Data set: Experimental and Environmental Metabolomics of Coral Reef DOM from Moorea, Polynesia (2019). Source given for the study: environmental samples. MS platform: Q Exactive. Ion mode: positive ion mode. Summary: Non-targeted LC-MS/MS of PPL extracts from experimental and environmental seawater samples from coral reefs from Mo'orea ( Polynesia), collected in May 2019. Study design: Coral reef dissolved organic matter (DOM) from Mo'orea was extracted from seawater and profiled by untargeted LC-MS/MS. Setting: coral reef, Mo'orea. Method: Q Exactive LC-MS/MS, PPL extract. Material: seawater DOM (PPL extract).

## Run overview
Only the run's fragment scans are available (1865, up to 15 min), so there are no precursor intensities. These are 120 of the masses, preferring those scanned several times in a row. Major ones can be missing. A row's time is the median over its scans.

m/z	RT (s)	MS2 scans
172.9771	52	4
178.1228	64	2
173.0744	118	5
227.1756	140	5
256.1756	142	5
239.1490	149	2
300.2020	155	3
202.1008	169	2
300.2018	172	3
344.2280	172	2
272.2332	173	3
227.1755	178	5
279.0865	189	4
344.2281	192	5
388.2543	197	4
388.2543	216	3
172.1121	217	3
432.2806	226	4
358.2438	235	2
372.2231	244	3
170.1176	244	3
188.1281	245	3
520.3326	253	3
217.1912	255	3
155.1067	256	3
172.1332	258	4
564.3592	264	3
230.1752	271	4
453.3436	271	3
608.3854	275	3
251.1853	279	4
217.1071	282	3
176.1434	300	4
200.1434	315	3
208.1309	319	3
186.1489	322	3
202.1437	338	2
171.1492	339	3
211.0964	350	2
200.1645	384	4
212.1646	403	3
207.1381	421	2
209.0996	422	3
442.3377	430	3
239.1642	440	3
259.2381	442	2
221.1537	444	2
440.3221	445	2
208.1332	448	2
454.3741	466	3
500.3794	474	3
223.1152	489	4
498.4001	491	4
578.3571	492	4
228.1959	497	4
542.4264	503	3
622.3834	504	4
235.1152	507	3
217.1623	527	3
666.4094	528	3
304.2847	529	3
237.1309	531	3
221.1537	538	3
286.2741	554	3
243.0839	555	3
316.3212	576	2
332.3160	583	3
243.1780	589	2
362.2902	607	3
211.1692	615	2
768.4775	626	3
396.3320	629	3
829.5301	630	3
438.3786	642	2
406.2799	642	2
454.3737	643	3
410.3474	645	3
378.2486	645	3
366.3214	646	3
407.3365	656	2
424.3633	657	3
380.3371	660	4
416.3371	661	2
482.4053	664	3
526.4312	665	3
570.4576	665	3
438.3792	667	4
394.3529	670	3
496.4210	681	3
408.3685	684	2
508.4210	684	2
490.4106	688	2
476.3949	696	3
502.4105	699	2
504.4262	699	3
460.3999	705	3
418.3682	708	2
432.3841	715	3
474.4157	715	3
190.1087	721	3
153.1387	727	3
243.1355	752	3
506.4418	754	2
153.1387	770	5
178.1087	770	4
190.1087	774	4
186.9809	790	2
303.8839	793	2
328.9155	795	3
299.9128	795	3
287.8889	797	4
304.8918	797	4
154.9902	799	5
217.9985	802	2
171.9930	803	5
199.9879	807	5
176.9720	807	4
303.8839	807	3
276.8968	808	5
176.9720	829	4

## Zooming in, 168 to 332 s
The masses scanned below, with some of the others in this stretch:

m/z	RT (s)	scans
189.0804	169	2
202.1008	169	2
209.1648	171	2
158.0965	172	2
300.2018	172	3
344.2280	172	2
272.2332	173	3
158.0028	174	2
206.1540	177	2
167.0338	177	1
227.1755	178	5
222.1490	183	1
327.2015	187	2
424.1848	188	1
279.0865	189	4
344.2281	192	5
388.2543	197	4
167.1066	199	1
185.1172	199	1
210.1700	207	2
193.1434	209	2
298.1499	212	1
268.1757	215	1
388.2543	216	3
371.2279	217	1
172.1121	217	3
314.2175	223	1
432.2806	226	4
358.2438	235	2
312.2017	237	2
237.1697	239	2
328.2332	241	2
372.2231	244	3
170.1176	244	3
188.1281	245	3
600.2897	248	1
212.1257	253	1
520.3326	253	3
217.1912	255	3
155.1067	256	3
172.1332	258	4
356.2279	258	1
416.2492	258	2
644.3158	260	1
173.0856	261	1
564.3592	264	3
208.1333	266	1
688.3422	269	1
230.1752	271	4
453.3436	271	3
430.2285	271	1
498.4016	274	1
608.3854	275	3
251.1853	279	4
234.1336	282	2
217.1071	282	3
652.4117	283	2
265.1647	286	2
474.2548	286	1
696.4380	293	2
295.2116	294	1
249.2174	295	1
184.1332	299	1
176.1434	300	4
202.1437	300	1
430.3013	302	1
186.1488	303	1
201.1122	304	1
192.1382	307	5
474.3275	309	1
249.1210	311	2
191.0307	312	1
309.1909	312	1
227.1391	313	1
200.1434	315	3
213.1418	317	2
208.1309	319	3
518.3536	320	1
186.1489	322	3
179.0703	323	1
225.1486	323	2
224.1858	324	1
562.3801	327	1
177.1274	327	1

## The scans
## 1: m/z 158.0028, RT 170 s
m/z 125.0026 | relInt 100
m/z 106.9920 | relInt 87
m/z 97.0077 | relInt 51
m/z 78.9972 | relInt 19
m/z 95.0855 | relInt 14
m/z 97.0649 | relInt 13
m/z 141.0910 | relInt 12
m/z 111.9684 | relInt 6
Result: No confident formula. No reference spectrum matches.

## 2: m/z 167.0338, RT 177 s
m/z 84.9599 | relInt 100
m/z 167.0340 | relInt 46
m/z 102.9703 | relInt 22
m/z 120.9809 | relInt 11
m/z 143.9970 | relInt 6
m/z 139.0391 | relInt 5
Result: Probably not a sample metabolite as such: calcium adduct ion, CaC3H10N3ONa+. Confidence 0.67.

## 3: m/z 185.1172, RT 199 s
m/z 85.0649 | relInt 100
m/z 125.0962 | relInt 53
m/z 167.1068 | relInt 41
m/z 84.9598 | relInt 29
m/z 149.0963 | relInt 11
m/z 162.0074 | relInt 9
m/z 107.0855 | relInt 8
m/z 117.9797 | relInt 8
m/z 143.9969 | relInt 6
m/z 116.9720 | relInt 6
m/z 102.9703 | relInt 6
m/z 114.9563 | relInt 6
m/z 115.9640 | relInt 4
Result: Precursor loses H2O to 167.1068, 2 H2O to 149.0963, C2H4O2 to 125.0962. Fragments: 167.1068 C10H15O2+, 149.0963 C10H13O+, 125.0962 C8H13O+, 107.0855 C8H11+, 85.0649 C5H9O+. Ion C10H17O3+, likely [M+H]+ of C10H16O3; structure open. Confidence 0.86.

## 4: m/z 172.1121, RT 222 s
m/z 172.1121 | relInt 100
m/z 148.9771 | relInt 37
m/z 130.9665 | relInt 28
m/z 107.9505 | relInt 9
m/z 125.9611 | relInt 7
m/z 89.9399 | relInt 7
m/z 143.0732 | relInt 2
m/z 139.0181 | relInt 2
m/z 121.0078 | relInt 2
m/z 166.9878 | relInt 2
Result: Likely inorganic or metal-containing ion. Confidence 0.80.

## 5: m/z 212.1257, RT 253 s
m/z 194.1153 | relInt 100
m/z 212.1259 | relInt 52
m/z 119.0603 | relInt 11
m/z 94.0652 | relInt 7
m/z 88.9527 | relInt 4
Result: Precursor loses H2O to 194.1153. Fragment formulas: 194.1153 C9H17NNaO2+, 94.0652 C6H8N+. Ion formula probably C9H19NNaO3+. Confidence 0.57.
Candidates for C9H19NO3 [M+Na]+, with the chance of each: CCC(C)C(C)NC(CO)C(=O)O 7%; 2-(hexylamino)-3-hydroxypropanoic acid, CCCCCCNC(CO)C(=O)O 6%; CCCC(C)NC(C(=O)O)C(C)O 5%; not listed 82%

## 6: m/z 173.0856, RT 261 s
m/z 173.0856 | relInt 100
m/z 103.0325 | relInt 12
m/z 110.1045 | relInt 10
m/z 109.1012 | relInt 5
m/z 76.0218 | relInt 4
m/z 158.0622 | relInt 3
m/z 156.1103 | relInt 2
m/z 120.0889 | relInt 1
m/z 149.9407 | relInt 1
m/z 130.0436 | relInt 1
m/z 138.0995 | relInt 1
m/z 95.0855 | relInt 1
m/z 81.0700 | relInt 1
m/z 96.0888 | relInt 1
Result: Assigned product ions: 130.0436 C4H8N3S+, 103.0325 C3H7N2S+, 76.0218 C2H6NS+. [M+H]+ of C6H12N4S; a weak lead is 3-N,3-N,5-N,5-N-tetramethyl-1,2,4-thiadiazole-3,5-diamine, CN(C)c1nsc(N(C)C)n1 or something close to it. Confidence 0.51.
Candidates for C6H12N4S [M+H]+, with the chance of each: 3-N,3-N,5-N,5-N-tetramethyl-1,2,4-thiadiazole-3,5-diamine, CN(C)c1nsc(N(C)C)n1 35%; not listed 65%

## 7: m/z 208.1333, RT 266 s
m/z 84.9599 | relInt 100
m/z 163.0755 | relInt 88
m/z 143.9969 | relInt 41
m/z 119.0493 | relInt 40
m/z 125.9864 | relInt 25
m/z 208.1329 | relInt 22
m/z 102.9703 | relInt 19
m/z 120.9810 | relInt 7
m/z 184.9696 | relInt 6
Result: Precursor loses C2H7N to 163.0755. Fragments: 163.0755 C10H11O2+, 119.0493 C8H7O+. The ion is C12H18NO2+. Much of the strong signal is not assigned to this ion.

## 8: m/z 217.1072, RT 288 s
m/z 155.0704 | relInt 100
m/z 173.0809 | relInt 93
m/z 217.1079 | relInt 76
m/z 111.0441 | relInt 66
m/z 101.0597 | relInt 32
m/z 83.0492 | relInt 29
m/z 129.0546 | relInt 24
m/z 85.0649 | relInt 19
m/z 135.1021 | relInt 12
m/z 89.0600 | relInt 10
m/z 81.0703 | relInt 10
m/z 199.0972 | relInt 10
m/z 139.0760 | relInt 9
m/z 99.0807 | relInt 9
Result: Peaks explained: 173.0809 C8H13O4+, 155.0704 C8H11O3+, 111.0441 C6H7O2+. The ion is C10H17O5+. Confidence 0.99.

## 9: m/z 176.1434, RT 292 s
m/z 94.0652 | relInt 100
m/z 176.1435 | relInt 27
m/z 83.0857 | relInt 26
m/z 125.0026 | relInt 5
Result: The ion is C12H18N+. Confidence 1.00.

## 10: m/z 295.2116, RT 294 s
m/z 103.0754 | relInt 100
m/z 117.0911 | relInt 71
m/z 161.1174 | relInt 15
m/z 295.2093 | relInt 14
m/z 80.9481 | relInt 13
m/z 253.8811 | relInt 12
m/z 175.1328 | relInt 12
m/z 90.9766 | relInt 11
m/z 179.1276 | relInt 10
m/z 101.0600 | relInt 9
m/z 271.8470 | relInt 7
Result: Fragment formulas: 117.0911 C6H13O2+, 103.0754 C5H11O2+. Ion C14H31O6+, likely [M+H]+ of C14H30O6; structure open. Confidence 0.96. Class: Organooxygen compounds.
Candidates for C14H30O6 [M+H]+, with the chance of each: CC(O)COC(C)COC(C)COC(C)COCCO (in silico) 14%; CC(O)COCC(C)OCCOC(C)COCC(C)O 3%; not listed 83%

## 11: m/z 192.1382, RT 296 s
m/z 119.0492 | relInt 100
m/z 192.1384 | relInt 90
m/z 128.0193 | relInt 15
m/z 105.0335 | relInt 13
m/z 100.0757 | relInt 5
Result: Fragments: 119.0492 C8H7O+, 105.0335 C7H5O+, 100.0757 C5H10NO+. The ion is C12H18NO+. Confidence 1.00. Class: Benzene and substituted derivatives.

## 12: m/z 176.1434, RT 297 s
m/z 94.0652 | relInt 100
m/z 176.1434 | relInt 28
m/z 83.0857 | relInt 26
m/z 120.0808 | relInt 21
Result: Assigned product ions: 120.0808 C8H10N+, 94.0652 C6H8N+, 83.0857 C6H11+. The ion is C12H18N+. Confidence 1.00.

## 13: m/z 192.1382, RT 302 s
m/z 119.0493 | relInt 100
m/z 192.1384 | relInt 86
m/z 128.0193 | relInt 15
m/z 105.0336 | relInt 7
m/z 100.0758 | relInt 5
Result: Fragment formulas: 119.0493 C8H7O+, 105.0336 C7H5O+. The ion is C12H18NO+. Confidence 1.00. Class: Benzene and substituted derivatives.

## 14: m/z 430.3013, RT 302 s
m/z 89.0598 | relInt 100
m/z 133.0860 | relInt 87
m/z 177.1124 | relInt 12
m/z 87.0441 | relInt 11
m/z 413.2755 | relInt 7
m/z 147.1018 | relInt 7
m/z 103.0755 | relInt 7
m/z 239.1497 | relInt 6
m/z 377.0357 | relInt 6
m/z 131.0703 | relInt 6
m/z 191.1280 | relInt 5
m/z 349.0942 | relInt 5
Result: Fragment formulas: 177.1124 C8H17O4+, 133.0860 C6H13O3+, 89.0598 C4H9O2+. Ion C19H44NO9+, likely [M+NH4]+ of C19H40O9; structure open. Confidence 0.96. Class: Organooxygen compounds.

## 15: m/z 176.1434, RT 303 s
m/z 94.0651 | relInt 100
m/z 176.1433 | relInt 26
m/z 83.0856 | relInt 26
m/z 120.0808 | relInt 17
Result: Peaks explained: 120.0808 C8H10N+, 94.0651 C6H8N+, 83.0856 C6H11+. The ion is C12H18N+. Confidence 1.00.

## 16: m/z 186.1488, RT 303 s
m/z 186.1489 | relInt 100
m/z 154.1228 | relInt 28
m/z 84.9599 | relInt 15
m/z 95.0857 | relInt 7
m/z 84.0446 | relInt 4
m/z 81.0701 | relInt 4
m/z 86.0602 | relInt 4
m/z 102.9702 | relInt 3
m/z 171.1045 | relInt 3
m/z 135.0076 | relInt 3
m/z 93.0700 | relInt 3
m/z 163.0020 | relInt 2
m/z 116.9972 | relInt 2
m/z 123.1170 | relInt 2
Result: The ion is C10H20NO2+. Confidence 0.97.
Candidates for C10H19NO2 [M+H]+, with the chance of each: Atagabalin, CC1CC(CN)(CC(=O)O)CC1C 10%; not listed 90%

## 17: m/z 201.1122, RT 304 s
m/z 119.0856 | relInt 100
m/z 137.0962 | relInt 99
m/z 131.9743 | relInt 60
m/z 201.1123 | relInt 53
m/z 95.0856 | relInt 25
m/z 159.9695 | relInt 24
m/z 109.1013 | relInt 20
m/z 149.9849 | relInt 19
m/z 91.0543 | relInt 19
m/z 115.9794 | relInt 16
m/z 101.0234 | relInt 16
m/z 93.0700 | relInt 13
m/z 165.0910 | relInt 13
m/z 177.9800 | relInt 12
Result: Precursor loses 2 H2O to 165.0910, CH2O2 + H2O to 137.0962. Peaks explained: 137.0962 C9H13O+, 119.0856 C9H11+, 109.1013 C8H13+, 101.0234 C4H5O3+, 95.0856 C7H11+, 91.0543 C7H7+. Ion C10H17O4+, likely [M+H]+ of C10H16O4; structure open. Confidence 0.80.
Candidates, with the chance of each: 2-(cyclohexylmethyl)propanedioic acid, O=C(O)C(CC1CCCCC1)C(=O)O as [M+H]+ 7%; Hydroxysebacic acid, O=C(O)CCCCCCC(O)CC(=O)O as [M+H-H2O]+ 6%; not listed 87%

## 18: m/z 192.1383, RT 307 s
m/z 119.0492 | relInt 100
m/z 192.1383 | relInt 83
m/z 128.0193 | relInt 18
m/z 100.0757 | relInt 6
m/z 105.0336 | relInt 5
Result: Assigned product ions: 119.0492 C8H7O+, 105.0336 C7H5O+, 100.0757 C5H10NO+. The ion is C12H18NO+. Confidence 1.00. Class: Benzene and substituted derivatives.

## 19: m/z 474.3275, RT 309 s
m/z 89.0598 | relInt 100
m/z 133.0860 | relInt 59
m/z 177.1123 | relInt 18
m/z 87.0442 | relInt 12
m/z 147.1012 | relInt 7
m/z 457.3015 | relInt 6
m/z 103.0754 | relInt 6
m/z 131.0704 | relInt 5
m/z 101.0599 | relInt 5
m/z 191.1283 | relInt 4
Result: Assigned ions: 177.1123 C8H17O4+, 133.0860 C6H13O3+, 89.0598 C4H9O2+. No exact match. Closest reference: undecaethylene glycol, OCCOCCOCCOCCOCCOCCOCCOCCOCCOCCOCCO ([M+NH4]+ 520.3328), shifted by -46.0055 (-CH2O2). So [M+NH4]+ of C21H44O10. The scaffold is a hypothesis.

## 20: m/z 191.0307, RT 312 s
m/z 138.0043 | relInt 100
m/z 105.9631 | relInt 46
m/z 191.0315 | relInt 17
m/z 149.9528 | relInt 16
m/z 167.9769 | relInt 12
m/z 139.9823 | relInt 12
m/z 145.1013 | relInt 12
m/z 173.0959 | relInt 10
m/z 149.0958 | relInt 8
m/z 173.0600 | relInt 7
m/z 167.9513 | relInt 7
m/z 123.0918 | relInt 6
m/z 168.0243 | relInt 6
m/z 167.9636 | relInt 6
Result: No confident formula. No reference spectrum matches.

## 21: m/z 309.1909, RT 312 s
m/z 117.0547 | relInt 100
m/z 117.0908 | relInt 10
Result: Fragments: 117.0908 C6H13O2+, 117.0547 C5H9O3+. Ion C14H29O7+, likely [M+H]+ of C14H28O7; structure open. Confidence 0.91.

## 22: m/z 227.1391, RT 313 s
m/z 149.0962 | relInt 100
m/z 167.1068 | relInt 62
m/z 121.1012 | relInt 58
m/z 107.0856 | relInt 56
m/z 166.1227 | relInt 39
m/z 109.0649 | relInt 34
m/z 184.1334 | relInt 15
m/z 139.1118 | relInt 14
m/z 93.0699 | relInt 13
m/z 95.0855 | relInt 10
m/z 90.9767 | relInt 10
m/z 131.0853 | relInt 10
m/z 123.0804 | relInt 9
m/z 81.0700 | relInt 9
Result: The ion is C11H19N2O3+. Another ion of the same compound would help confirm this. Confidence 0.95.

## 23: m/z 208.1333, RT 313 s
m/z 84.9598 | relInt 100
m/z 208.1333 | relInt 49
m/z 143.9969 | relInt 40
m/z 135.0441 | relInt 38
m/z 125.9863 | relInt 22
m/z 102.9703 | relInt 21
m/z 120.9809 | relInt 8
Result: The ion is C12H18NO2+. A better scan would help confirm this. Much of the strong signal is not assigned to this ion.

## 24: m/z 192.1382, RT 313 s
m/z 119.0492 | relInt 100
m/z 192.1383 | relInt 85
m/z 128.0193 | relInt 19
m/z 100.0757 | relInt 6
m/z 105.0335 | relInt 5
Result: The ion is C12H18NO+. Confidence 1.00. Class: Benzene and substituted derivatives.

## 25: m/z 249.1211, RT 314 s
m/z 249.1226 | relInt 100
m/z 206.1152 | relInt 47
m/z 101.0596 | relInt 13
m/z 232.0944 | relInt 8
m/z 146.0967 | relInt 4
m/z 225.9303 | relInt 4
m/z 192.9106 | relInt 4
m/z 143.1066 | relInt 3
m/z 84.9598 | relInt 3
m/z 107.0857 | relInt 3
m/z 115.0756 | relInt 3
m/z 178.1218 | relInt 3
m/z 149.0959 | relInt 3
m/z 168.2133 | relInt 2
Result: Precursor loses NH3 to 232.0944, HNCO to 206.1152. By mass alone: 149.0959 C10H13O+, 143.1066 C8H15O2+, 115.0756 C6H11O2+, 107.0857 C8H11+, 101.0596 C5H9O2+. Tentative formulas, best first: C11H18N2NaO3+, score 0.36. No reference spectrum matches.

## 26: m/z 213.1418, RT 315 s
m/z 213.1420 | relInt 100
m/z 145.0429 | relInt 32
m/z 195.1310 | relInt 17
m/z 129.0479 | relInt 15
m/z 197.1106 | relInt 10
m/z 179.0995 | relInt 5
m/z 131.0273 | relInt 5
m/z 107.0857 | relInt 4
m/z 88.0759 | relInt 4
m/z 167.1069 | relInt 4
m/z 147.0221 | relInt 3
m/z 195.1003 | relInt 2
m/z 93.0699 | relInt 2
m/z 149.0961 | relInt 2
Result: Precursor loses H2O to 195.1310. By mass alone: 107.0857 C8H11+, 93.0699 C7H9+. No confident formula. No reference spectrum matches.

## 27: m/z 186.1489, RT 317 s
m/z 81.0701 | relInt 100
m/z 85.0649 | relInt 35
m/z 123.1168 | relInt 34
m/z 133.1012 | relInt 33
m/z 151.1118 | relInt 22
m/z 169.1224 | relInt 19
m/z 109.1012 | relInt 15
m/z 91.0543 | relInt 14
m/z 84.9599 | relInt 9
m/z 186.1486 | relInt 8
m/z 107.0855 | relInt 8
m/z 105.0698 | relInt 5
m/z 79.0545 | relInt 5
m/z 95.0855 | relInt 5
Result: Fragments: 133.1012 C10H13+, 123.1168 C9H15+, 85.0649 C5H9O+, 81.0701 C6H9+. The ion is C10H20NO2+. Confidence 1.00.

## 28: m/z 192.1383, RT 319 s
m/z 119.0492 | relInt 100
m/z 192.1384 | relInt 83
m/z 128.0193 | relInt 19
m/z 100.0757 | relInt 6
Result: The ion is C12H18NO+. Confidence 1.00. Class: Benzene and substituted derivatives.

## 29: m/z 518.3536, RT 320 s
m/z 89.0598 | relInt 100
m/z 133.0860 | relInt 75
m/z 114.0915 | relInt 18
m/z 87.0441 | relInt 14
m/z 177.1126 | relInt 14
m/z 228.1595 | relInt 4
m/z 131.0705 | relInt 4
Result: Ion C23H52NO11+, likely [M+NH4]+ of C23H48O11; structure open. Confidence 0.94. Class: Organooxygen compounds.

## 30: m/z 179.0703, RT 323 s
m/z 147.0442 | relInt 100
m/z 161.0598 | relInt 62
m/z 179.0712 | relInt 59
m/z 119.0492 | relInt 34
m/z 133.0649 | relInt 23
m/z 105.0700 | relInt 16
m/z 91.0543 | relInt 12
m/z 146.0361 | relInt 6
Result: C10H10O3, seen as [M+H]+. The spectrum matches Coniferyl aldehyde, COc1cc(C=CC=O)ccc1O (MSI level 2). (Benzenoids / Phenols)

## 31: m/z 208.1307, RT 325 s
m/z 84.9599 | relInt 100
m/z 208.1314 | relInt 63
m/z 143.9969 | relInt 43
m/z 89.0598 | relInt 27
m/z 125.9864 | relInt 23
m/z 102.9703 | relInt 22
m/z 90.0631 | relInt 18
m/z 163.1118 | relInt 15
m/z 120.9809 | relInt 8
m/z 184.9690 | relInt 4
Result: The ion is C10H19NNaO2+. Another ion of the same compound would help confirm this. Much of the strong signal is not assigned to this ion.

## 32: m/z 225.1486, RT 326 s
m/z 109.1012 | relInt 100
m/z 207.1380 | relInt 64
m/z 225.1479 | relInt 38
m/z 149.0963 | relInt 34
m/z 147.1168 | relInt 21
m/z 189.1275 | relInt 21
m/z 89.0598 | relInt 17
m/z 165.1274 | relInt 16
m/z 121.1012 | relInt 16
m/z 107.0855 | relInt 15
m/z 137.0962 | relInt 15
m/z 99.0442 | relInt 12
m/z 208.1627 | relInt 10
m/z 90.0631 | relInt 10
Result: Assigned product ions: 207.1380 C13H19O2+, 189.1275 C13H17O+, 165.1274 C11H17O+, 149.0963 C10H13O+, 147.1168 C11H15+, 109.1012 C8H13+. Ion C13H21O3+, likely [M+H]+ of C13H20O3; structure open. Confidence 0.88.

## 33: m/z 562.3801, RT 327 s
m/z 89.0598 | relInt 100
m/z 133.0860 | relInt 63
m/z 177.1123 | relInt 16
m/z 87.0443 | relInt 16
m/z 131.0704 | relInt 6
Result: Peaks explained: 133.0860 C6H13O3+, 89.0598 C4H9O2+. Ion C25H56NO12+, likely [M+NH4]+ of C25H52O12; structure open. Confidence 0.98. Class: Organooxygen compounds.
Candidates for C25H52O12 [M+NH4]+, with the chance of each: CC(C)OCCOCCOCCOCCOCCOCCOCCOCCOCCOCCOCCO 6%; CCOCCOCCOCCOCCOCCOCCOCCOCCOCCOCCOCCOC 5%; CC(COCCOCCOCCOCCOCCO)OCC(C)OCC(C)OCCOCCOCCO (in silico) 4%; not listed 85%

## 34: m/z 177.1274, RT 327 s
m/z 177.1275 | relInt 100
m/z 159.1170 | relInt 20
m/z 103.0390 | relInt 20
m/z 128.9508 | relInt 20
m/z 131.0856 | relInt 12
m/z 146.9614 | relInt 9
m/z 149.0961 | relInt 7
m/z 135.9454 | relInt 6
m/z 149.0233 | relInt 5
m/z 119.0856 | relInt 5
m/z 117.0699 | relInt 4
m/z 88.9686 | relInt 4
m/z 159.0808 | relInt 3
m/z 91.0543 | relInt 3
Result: Precursor loses H2O to 159.1170, C2H4 to 149.0961, C2H6O to 131.0856. Ion formula probably C12H17O+. Possibly formed in the source.

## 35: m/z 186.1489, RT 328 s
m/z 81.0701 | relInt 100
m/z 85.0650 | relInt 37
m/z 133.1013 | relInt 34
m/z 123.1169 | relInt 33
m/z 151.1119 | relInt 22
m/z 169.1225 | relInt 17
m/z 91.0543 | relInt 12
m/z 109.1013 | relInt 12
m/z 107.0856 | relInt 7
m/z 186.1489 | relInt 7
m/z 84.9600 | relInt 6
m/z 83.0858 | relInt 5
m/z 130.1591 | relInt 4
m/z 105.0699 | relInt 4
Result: Assigned ions: 133.1013 C10H13+, 123.1169 C9H15+, 85.0650 C5H9O+, 81.0701 C6H9+. The ion is C10H20NO2+. Confidence 1.00.

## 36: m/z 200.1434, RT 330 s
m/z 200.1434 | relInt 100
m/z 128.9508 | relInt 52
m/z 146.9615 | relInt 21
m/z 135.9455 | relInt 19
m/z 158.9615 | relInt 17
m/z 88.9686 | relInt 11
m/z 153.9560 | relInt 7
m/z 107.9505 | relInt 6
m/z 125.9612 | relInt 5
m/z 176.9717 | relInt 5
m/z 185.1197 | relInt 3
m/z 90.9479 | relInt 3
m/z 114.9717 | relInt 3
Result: Likely inorganic or metal-containing ion. Confidence 0.80.

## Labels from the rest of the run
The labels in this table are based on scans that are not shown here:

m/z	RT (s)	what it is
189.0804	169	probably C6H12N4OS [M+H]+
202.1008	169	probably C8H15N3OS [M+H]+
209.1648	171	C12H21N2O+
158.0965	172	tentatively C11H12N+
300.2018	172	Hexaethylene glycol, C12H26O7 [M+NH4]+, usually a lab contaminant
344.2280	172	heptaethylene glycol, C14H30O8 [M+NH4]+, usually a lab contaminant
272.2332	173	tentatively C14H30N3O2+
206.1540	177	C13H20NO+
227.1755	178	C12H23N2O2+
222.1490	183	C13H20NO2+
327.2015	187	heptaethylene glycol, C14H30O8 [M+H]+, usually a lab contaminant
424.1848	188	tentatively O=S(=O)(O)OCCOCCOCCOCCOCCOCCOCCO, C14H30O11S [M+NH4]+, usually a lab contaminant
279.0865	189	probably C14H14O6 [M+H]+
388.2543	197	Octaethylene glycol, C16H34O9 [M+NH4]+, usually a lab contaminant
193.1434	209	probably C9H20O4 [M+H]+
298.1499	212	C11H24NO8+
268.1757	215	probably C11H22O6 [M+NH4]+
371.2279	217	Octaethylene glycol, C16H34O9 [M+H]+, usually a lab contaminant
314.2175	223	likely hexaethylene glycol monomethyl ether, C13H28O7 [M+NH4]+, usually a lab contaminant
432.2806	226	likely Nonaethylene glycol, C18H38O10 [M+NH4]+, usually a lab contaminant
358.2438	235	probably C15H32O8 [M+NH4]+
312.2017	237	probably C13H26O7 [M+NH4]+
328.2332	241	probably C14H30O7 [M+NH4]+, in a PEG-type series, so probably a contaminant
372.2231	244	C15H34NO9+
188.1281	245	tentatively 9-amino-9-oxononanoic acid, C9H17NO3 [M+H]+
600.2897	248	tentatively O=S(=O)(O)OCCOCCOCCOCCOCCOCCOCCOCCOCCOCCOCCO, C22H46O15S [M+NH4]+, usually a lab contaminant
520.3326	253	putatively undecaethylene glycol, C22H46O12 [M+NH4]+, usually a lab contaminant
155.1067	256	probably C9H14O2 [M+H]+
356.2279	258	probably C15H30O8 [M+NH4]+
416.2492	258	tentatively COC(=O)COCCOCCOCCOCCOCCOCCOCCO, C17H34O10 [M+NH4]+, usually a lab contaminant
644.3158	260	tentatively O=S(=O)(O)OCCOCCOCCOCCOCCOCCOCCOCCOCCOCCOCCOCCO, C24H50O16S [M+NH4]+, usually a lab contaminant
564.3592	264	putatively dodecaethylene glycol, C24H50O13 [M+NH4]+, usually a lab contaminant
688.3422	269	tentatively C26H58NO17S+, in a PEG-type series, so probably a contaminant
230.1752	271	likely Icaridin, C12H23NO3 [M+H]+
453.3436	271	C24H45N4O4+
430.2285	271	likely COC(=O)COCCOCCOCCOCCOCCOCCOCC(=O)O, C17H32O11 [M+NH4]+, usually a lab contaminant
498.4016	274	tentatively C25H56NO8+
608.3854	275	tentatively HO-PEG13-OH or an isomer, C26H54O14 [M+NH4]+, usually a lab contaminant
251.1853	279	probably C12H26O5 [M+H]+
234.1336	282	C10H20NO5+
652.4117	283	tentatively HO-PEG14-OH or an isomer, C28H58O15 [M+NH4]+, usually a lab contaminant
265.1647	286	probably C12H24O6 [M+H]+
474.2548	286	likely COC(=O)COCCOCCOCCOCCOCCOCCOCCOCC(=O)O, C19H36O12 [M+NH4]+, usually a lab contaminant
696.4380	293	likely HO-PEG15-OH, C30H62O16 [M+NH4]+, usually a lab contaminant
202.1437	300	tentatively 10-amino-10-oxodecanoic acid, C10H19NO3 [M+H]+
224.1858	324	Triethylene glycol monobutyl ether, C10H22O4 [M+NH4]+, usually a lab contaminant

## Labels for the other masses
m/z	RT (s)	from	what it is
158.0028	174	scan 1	unknown
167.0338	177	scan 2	probably a calcium adduct ion
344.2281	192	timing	probably [M+NH4]+ of the molecule that gives 327.2015 (heptaethylene glycol), usually a lab contaminant
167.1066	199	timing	probably [M+H-H2O]+ of the molecule that gives 185.1172 (C10H16O3)
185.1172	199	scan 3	probably C10H16O3 [M+H]+
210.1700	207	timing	probably [M+NH4]+ of the molecule that gives 193.1434 (C9H20O4)
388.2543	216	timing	probably [M+NH4]+ of the molecule that gives 371.2279 (Octaethylene glycol), usually a lab contaminant
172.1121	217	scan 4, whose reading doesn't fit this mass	unknown
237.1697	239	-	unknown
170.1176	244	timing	probably [M+H-H2O]+ of the molecule that gives 188.1281 (tentatively 9-amino-9-oxononanoic acid)
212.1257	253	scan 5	tentatively C9H19NNaO3+
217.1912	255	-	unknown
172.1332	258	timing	probably [M+NH4]+ of the molecule that gives 155.1067 (C9H14O2)
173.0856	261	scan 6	tentatively 3-N,3-N,5-N,5-N-tetramethyl-1,2,4-thiadiazole-3,5-diamine or an isomer, C6H12N4S [M+H]+
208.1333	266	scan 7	probably C12H18NO2+ (the spectrum may be mixed)
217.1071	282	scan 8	C10H17O5+
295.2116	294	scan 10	probably C14H30O6 [M+H]+
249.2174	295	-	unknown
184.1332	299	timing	probably [M+H-H2O]+ of the molecule that gives 202.1437 (tentatively 10-amino-10-oxodecanoic acid)
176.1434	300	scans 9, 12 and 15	C12H18N+
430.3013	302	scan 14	probably C19H40O9 [M+NH4]+, in a PEG-type series, so probably a contaminant
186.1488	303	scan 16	C10H20NO2+
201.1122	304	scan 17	probably C10H16O4 [M+H]+
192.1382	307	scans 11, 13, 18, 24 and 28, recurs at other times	C12H18NO+ (perhaps background, or a peak's tail)
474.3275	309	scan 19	probably C21H44O10 [M+NH4]+, in a PEG-type series, so probably a contaminant
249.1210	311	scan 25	unknown
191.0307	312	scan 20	unknown
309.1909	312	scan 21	probably C14H28O7 [M+H]+
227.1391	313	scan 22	probably C11H19N2O3+
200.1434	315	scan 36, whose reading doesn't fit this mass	unknown
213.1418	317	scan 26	unknown
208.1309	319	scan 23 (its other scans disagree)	probably C12H18NO2+ (the spectrum may be mixed)
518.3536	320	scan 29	probably C23H48O11 [M+NH4]+, in a PEG-type series, so probably a contaminant
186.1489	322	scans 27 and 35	C10H20NO2+
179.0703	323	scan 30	putatively Coniferyl aldehyde, C10H10O3 [M+H]+
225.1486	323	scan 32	probably C13H20O3 [M+H]+
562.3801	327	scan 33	probably C25H52O12 [M+NH4]+, in a PEG-type series, so probably a contaminant
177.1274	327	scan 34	tentatively C12H17O+

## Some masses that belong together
- At 187 s, 2 masses probably come from one molecule, heptaethylene glycol (C14H30O8), usually a lab contaminant: 327.2015 [M+H]+ and 344.2281 [M+NH4]+.
- At 199 s, 2 masses probably come from one molecule, C10H16O3: 185.1172 [M+H]+ and 167.1066 [M+H-H2O]+.
- At 209 s, 2 masses probably come from one molecule, C9H20O4: 193.1434 [M+H]+ and 210.1700 [M+NH4]+.
- At 217 s, 2 masses probably come from one molecule, Octaethylene glycol (C16H34O9), usually a lab contaminant: 371.2279 [M+H]+ and 388.2543 [M+NH4]+.
- At 245 s, 2 masses probably come from one molecule, tentatively 9-amino-9-oxononanoic acid (C9H17NO3): 188.1281 [M+H]+ and 170.1176 [M+H-H2O]+.
- At 256 s, 2 masses probably come from one molecule, C9H14O2: 155.1067 [M+H]+ and 172.1332 [M+NH4]+.
- At 300 s, 2 masses probably come from one molecule, tentatively 10-amino-10-oxodecanoic acid (C10H19NO3): 202.1437 [M+H]+ and 184.1332 [M+H-H2O]+.